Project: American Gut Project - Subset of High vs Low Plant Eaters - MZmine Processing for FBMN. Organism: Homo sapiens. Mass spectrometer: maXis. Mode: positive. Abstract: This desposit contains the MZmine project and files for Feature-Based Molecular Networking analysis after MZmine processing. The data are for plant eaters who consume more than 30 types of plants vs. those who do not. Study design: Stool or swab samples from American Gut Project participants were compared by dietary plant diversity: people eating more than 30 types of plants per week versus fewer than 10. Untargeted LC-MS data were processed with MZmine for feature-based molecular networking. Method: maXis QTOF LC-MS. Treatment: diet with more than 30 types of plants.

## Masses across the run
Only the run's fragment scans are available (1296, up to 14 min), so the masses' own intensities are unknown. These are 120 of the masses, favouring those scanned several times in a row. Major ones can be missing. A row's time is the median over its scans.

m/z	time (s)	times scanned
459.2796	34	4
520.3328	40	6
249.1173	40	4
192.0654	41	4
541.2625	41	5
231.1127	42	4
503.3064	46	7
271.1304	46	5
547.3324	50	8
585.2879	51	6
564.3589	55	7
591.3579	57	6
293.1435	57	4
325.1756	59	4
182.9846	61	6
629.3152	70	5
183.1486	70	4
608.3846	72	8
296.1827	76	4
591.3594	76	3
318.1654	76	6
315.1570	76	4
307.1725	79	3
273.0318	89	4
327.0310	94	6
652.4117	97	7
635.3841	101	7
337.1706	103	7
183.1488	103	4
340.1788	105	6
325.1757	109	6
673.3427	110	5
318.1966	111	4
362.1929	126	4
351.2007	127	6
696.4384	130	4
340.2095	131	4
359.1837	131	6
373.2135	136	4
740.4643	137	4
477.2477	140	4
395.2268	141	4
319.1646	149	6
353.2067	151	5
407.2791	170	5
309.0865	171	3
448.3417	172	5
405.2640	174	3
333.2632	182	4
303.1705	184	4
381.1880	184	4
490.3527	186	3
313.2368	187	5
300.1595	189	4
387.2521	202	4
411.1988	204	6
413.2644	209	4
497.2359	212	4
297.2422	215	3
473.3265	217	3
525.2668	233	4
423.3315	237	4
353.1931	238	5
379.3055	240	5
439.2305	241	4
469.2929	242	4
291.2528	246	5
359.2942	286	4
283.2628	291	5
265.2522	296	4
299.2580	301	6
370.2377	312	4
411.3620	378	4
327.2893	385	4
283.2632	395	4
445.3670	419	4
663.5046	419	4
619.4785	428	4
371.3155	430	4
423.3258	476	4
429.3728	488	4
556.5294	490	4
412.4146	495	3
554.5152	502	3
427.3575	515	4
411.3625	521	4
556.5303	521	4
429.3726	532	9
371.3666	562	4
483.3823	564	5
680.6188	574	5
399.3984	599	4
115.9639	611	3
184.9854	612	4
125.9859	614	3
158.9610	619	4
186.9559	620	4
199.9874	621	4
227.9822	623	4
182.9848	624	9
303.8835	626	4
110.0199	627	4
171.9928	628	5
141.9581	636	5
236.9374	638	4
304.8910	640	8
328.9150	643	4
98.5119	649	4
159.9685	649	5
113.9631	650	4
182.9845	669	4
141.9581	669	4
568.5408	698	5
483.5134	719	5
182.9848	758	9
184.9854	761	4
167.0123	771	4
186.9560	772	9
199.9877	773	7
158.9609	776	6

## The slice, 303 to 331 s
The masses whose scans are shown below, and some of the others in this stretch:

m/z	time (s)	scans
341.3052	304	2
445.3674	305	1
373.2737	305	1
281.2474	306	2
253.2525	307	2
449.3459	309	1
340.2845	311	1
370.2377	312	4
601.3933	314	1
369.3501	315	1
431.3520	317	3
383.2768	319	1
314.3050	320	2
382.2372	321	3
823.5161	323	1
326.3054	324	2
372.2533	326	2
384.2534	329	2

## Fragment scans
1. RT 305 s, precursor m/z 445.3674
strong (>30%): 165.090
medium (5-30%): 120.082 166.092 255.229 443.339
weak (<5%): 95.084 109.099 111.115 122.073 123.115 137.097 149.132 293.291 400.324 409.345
Ranked ion formulas (unconfirmed): C29H49O3+, score 0.32. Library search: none.

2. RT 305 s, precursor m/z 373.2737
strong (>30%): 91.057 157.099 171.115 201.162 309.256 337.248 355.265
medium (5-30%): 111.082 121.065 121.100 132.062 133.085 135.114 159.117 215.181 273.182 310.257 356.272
The ion is C24H37O3+.

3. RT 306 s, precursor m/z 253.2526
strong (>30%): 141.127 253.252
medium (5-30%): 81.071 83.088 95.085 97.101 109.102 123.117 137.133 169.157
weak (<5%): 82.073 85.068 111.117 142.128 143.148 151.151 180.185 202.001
The ion is C17H33O+. Possibly formed in the source. (p = 0.92).
Assigned peaks: 81.071 C6H9+; 95.085 C7H11+; 97.101 C7H13+; 123.117 C9H15+; 141.127 C9H17O+; 169.157 C11H21O+; 253.252 C17H33O+ (precursor)

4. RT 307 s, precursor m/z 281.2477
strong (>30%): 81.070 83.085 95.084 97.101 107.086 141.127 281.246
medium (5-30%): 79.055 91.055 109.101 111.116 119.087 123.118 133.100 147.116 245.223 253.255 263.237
The ion is C18H33O2+. (p = 1.00).
Assigned peaks: 79.055 C6H7+; 81.070 C6H9+; 83.085 C6H11+; 91.055 C7H7+; 95.084 C7H11+; 97.101 C7H13+; 107.086 C8H11+; 109.101 C8H13+; 111.116 C8H15+; 133.100 C10H13+; 141.127 C9H17O+; 147.116 C11H15+; 263.237 C18H31O+; 281.246 C18H33O2+ (precursor)

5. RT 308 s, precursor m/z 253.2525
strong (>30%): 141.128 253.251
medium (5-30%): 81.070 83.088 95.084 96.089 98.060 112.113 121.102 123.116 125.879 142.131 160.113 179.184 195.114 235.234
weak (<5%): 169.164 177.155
Ion formula probably C17H33O+. (p = 0.78).
Possible structures for C17H32O [M+H]+ (probability): Siphonarienone, CCCC(C)CC(C)CC(C)C=C(C)C(=O)CC 35%; other 65%
Assigned peaks: 81.070 C6H9+; 95.084 C7H11+; 123.116 C9H15+; 141.128 C9H17O+; 253.251 C17H33O+ (precursor)

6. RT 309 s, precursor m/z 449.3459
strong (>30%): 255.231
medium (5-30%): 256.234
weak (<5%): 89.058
[M+H]+ of C24H48O7; a weak lead is CCCCCCCCCCCCCC(=O)OCCOCCOCCOCCOCCO or something close to it. (p = 0.57). Class: Fatty Acyls.
Assigned peaks: 255.231 C16H31O2+

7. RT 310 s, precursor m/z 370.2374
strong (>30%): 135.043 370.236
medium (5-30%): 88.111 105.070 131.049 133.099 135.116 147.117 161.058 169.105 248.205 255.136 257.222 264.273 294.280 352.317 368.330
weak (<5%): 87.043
The ion is C23H32NO3+. (p = 0.90).
Assigned peaks: 88.111 C5H14N+; 105.070 C8H9+; 131.049 C9H7O+; 135.043 C8H7O2+; 135.116 C10H15+; 147.117 C11H15+; 370.236 C23H32NO3+ (precursor)

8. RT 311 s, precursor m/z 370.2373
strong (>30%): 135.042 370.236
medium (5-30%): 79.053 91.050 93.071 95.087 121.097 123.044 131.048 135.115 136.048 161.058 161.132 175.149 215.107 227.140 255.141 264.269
Ion formula probably C23H32NO3+.

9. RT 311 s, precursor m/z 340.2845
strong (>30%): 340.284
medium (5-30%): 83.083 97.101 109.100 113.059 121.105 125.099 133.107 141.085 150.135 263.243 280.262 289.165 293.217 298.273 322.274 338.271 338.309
The ion is C20H38NO3+.

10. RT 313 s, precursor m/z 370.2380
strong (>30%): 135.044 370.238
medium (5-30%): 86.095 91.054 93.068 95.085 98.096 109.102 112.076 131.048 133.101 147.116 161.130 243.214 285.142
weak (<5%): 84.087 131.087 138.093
Ion formula probably C23H32NO3+. (p = 0.88).
Assigned peaks: 86.095 C5H12N+; 91.054 C7H7+; 95.085 C7H11+; 98.096 C6H12N+; 109.102 C8H13+; 112.076 C6H10NO+; 131.048 C9H7O+; 133.101 C10H13+; 135.044 C8H7O2+; 147.116 C11H15+; 370.238 C23H32NO3+ (precursor)

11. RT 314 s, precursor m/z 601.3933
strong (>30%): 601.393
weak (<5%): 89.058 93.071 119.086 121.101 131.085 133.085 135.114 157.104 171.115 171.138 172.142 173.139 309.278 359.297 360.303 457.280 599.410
Ion formula probably C32H57O10+.

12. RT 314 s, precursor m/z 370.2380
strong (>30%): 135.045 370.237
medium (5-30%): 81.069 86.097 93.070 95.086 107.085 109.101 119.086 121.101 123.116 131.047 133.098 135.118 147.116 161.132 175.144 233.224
Ion formula probably C23H32NO3+. A better scan would help confirm this.

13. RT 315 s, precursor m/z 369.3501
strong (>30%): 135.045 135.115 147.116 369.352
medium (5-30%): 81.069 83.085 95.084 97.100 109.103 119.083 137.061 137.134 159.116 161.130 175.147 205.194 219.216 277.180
Small ions: 159.116 C12H15+, 97.100 C7H13+, 81.069 C6H9+. Formula: undetermined. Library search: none.

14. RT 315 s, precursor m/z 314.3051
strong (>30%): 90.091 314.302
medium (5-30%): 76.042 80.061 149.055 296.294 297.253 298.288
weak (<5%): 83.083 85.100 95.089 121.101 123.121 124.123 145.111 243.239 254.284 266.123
[M+H]+ of C19H39NO2; a weak lead is Heptadecanoyl Ethanolamide, CCCCCCCCCCCCCCCCC(=O)NCCO or something close to it. (p = 0.58).
Assigned peaks: 85.100 C6H13+; 90.091 C4H12NO+; 121.101 C9H13+; 254.284 C17H36N+; 296.294 C19H38NO+; 314.302 C19H40NO2+ (precursor)

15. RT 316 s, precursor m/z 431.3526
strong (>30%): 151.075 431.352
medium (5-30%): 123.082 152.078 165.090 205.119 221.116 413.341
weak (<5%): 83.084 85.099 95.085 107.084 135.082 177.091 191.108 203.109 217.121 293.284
C28H47O3+; most likely C28H46O3 as [M+H]+. No structure assigned. (p = 0.83). Class: Prenol lipids.
Possible structures for C28H46O3 [M+H]+ (probability): Cc1c(O)cc2c(c1C)OC(C)(C(=O)CCC(C)CCCC(C)CCCC(C)C)CC2 (in silico) 8%; Cc1c(O)cc2c(c1C)OC(C)(CCCC(C)CCCC(C)CCCC(C)C)CC2=O 4%; other 88%
Assigned peaks: 151.075 C9H11O2+; 165.090 C10H13O2+; 177.091 C11H13O2+; 221.116 C13H17O3+; 413.341 C28H45O2+

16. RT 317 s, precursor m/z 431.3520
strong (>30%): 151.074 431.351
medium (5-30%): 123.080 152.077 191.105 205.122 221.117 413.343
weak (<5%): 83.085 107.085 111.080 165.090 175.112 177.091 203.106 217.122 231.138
The ion is C28H47O3+. (p = 1.00). Class: Prenol lipids.
Assigned peaks: 83.085 C6H11+; 123.080 C8H11O+; 151.074 C9H11O2+; 205.122 C13H17O2+; 217.122 C14H17O2+; 221.117 C13H17O3+; 431.351 C28H47O3+ (precursor)

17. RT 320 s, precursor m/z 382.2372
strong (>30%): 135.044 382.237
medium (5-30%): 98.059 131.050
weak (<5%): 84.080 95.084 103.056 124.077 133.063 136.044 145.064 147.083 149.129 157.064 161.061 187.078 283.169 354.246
[M+H]+ of C24H31NO3; a weak lead is O=C(C=CC=CCCCCCCC=Cc1ccc2c(c1)OCO2)N1CCCC1 or something close to it. (p = 0.58). Class: Benzodioxoles.
Assigned peaks: 98.059 C5H8NO+; 131.050 C9H7O+; 135.044 C8H7O2+; 145.064 C10H9O+; 157.064 C11H9O+; 283.169 C19H23O2+; 382.237 C24H32NO3+ (precursor)

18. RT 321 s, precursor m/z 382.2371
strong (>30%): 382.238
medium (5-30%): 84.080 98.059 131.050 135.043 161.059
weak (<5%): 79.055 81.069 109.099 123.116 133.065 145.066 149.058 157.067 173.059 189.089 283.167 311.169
[M+H]+ of C24H31NO3; a weak lead is O=C(C=CC=CCCCCCCC=Cc1ccc2c(c1)OCO2)N1CCCC1 or something close to it. (p = 0.57). Class: Benzodioxoles.
Assigned peaks: 81.069 C6H9+; 84.080 C5H10N+; 98.059 C5H8NO+; 123.116 C9H15+; 133.065 C9H9O+; 135.043 C8H7O2+; 161.059 C10H9O2+; 173.059 C11H9O2+; 283.167 C19H23O2+; 382.238 C24H32NO3+ (precursor)

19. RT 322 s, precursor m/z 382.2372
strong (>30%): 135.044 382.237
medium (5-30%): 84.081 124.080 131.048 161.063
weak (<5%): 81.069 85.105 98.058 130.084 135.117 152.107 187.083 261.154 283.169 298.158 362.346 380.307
The ion is C24H32NO3+. (p = 0.99).
Assigned peaks: 81.069 C6H9+; 84.081 C5H10N+; 131.048 C9H7O+; 135.044 C8H7O2+; 135.117 C10H15+; 152.107 C9H14NO+; 283.169 C19H23O2+; 298.158 C22H20N+; 382.237 C24H32NO3+ (precursor)

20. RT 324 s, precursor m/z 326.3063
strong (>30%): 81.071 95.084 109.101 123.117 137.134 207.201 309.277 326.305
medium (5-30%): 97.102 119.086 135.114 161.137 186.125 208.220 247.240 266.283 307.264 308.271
Ion formula probably C20H40NO2+. (p = 0.52).
Assigned peaks: 81.071 C6H9+; 95.084 C7H11+; 97.102 C7H13+; 109.101 C8H13+; 119.086 C9H11+; 123.117 C9H15+; 266.283 C18H36N+; 309.277 C20H37O2+; 326.305 C20H40NO2+ (precursor)

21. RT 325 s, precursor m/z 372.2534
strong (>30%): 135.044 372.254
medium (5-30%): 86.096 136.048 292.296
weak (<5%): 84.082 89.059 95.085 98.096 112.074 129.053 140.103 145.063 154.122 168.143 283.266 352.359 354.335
C23H34NO3+; most likely C23H33NO3 as [M+H]+. No structure assigned. (p = 0.85).
Assigned peaks: 86.096 C5H12N+; 95.085 C7H11+; 98.096 C6H12N+; 129.053 C6H9O3+; 135.044 C8H7O2+; 154.122 C9H16NO+; 372.254 C23H34NO3+ (precursor)

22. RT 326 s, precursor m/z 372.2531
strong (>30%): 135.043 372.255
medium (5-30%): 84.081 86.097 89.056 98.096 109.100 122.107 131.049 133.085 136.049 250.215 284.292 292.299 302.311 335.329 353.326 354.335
Small ions: 98.096 C6H12N+, 84.081 C5H10N+. Formula: undetermined. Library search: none.

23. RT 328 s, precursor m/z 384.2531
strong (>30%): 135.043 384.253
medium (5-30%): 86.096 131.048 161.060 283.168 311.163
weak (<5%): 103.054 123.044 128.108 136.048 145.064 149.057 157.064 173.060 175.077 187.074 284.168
[M+H]+, C24H33NO3, CC(C)CNC(=O)C=CC=CCCCCCCC=Cc1ccc2c(c1)OCO2, guineensine [level 2] Branching and double-bond position are not determined by this spectrum.
Assigned peaks: 86.096 C5H12N+; 103.054 C8H7+; 123.044 C7H7O2+; 128.108 C7H14NO+; 131.048 C9H7O+; 135.043 C8H7O2+; 145.064 C10H9O+; 157.064 C11H9O+; 161.060 C10H9O2+; 187.074 C12H11O2+; 283.168 C19H23O2+; 311.163 C20H23O3+; 384.253 C24H34NO3+ (precursor)

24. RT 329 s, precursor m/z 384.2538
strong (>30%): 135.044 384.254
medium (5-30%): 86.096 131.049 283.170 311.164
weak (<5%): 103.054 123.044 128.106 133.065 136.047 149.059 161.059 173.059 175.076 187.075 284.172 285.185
C24H33NO3, [M+H]+: guineensine or an isomer (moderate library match). CC(C)CNC(=O)C=CC=CCCCCCCC=Cc1ccc2c(c1)OCO2 The spectrum does not place double bonds or branches.
Assigned peaks: 86.096 C5H12N+; 103.054 C8H7+; 123.044 C7H7O2+; 128.106 C7H14NO+; 131.049 C9H7O+; 133.065 C9H9O+; 135.044 C8H7O2+; 149.059 C9H9O2+; 161.059 C10H9O2+; 173.059 C11H9O2+; 175.076 C11H11O2+; 187.075 C12H11O2+; 311.164 C20H23O3+; 384.254 C24H34NO3+ (precursor)

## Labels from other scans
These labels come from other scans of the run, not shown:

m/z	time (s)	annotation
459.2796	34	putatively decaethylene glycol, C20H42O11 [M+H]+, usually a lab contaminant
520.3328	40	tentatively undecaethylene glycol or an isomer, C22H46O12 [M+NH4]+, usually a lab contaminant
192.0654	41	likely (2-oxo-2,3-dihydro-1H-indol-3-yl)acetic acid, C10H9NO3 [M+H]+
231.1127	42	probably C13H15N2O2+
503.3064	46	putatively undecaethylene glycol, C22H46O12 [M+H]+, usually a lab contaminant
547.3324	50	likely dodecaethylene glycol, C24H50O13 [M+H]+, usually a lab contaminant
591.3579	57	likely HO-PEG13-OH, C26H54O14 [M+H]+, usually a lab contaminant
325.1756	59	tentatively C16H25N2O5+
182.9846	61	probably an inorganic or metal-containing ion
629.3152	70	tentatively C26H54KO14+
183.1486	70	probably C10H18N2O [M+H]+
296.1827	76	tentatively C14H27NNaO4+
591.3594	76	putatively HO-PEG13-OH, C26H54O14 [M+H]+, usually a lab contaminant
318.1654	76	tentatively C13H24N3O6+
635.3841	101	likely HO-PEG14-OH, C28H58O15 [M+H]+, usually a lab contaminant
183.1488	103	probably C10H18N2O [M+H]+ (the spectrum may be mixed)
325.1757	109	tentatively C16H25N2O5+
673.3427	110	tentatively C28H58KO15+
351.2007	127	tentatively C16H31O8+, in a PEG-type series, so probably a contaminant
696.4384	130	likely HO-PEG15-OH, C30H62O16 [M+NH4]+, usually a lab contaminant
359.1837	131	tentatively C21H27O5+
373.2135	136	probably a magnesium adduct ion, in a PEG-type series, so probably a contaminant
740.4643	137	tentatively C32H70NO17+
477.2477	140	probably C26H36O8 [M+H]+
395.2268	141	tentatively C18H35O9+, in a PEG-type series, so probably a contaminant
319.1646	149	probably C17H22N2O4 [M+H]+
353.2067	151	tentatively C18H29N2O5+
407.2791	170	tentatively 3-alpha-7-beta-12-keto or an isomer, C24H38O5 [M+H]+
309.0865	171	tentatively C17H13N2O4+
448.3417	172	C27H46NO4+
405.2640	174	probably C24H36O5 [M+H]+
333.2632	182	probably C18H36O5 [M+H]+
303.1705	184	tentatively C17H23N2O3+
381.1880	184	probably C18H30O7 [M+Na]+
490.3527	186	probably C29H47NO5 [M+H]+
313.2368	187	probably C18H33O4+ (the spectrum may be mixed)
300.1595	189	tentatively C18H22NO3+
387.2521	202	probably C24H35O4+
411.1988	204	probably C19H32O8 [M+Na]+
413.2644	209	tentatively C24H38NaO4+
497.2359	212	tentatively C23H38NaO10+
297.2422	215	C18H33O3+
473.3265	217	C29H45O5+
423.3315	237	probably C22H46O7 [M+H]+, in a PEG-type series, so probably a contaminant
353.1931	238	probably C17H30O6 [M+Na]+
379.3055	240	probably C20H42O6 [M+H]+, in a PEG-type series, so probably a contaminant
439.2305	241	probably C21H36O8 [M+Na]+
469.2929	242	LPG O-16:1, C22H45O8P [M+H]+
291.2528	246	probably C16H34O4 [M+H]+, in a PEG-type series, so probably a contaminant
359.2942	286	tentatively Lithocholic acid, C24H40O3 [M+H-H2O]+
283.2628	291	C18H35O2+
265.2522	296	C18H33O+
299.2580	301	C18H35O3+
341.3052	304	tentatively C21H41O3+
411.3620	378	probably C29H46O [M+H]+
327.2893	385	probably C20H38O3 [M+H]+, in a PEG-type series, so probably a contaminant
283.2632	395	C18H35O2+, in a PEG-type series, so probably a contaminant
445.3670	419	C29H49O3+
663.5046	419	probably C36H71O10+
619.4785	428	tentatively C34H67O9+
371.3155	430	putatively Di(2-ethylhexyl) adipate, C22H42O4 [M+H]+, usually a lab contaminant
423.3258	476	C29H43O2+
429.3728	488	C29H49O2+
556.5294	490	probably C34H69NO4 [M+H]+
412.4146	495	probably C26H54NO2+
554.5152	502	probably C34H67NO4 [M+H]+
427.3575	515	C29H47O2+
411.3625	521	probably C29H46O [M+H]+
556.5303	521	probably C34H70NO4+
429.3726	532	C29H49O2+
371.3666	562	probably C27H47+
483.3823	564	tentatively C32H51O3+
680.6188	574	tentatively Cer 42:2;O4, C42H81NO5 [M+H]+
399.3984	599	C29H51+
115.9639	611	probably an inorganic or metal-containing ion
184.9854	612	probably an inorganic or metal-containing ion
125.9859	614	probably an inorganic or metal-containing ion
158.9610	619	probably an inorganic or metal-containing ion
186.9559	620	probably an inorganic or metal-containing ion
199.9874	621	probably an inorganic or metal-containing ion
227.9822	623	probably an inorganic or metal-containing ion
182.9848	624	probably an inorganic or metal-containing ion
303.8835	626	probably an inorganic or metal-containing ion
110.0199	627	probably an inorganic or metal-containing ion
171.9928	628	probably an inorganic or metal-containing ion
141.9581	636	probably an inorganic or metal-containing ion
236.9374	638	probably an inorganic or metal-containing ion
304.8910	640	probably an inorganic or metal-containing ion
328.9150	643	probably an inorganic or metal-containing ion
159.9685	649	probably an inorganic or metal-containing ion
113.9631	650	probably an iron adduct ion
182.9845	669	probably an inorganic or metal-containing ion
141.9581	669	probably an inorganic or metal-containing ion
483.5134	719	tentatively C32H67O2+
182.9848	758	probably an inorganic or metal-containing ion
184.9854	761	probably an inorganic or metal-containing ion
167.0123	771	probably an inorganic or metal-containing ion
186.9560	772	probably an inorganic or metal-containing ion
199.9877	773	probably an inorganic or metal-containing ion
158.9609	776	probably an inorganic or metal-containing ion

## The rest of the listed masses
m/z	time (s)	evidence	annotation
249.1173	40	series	likely a PEG-type polymer or detergent, in a series with steps of C2H4O
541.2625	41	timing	probably [M+K]+ of the molecule that gives 503.3064 (putatively undecaethylene glycol), usually a lab contaminant
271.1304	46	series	likely a PEG-type polymer or detergent, in a series with steps of C2H4O
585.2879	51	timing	probably [M+K]+ of the molecule that gives 547.3324 (likely dodecaethylene glycol), usually a lab contaminant
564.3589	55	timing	probably [M+NH4]+ of the molecule that gives 547.3324 (likely dodecaethylene glycol), usually a lab contaminant
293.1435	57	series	likely a PEG-type polymer or detergent, in a series with steps of C2H4O
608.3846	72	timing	probably [M+NH4]+ of the molecule that gives 591.3594 (putatively HO-PEG13-OH), usually a lab contaminant
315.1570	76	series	likely a PEG-type polymer or detergent, in a series with steps of C2H4O
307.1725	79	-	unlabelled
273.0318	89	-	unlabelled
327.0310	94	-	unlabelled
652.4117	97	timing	probably [M+NH4]+ of the molecule that gives 635.3841 (likely HO-PEG14-OH), usually a lab contaminant
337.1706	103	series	likely a PEG-type polymer or detergent, in a series with steps of C2H4O
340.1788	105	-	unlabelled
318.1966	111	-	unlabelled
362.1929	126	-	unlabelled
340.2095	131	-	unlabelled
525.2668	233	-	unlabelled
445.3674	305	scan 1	unlabelled
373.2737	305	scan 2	probably C24H37O3+
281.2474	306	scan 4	C18H33O2+
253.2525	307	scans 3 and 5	probably C17H33O+
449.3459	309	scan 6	tentatively CCCCCCCCCCCCCC(=O)OCCOCCOCCOCCOCCO or an isomer, C24H48O7 [M+H]+, usually a lab contaminant
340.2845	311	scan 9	probably C20H38NO3+
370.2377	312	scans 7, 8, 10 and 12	C23H32NO3+
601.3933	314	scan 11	tentatively C32H57O10+
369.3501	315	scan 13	unlabelled
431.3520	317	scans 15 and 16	probably C28H46O3 [M+H]+
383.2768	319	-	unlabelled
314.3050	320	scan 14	tentatively Heptadecanoyl Ethanolamide or an isomer, C19H39NO2 [M+H]+
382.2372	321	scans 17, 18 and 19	tentatively O=C(C=CC=CCCCCCCC=Cc1ccc2c(c1)OCO2)N1CCCC1 or an isomer, C24H31NO3 [M+H]+
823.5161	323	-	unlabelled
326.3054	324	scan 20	tentatively C20H40NO2+
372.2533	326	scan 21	probably C23H33NO3 [M+H]+
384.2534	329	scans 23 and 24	putatively guineensine or an isomer, C24H33NO3 [M+H]+
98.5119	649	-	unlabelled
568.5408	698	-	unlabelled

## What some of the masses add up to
- At 46 s, 2 masses probably come from one molecule, putatively undecaethylene glycol (C22H46O12), usually a lab contaminant: 503.3064 [M+H]+ and 541.2625 [M+K]+.
- At 50 s, 3 masses probably come from one molecule, likely dodecaethylene glycol (C24H50O13), usually a lab contaminant: 547.3324 [M+H]+, 564.3589 [M+NH4]+ and 585.2879 [M+K]+.
- At 76 s, 2 masses probably come from one molecule, putatively HO-PEG13-OH (C26H54O14), usually a lab contaminant: 591.3594 [M+H]+ and 608.3846 [M+NH4]+.
- At 101 s, 2 masses probably come from one molecule, likely HO-PEG14-OH (C28H58O15), usually a lab contaminant: 635.3841 [M+H]+ and 652.4117 [M+NH4]+.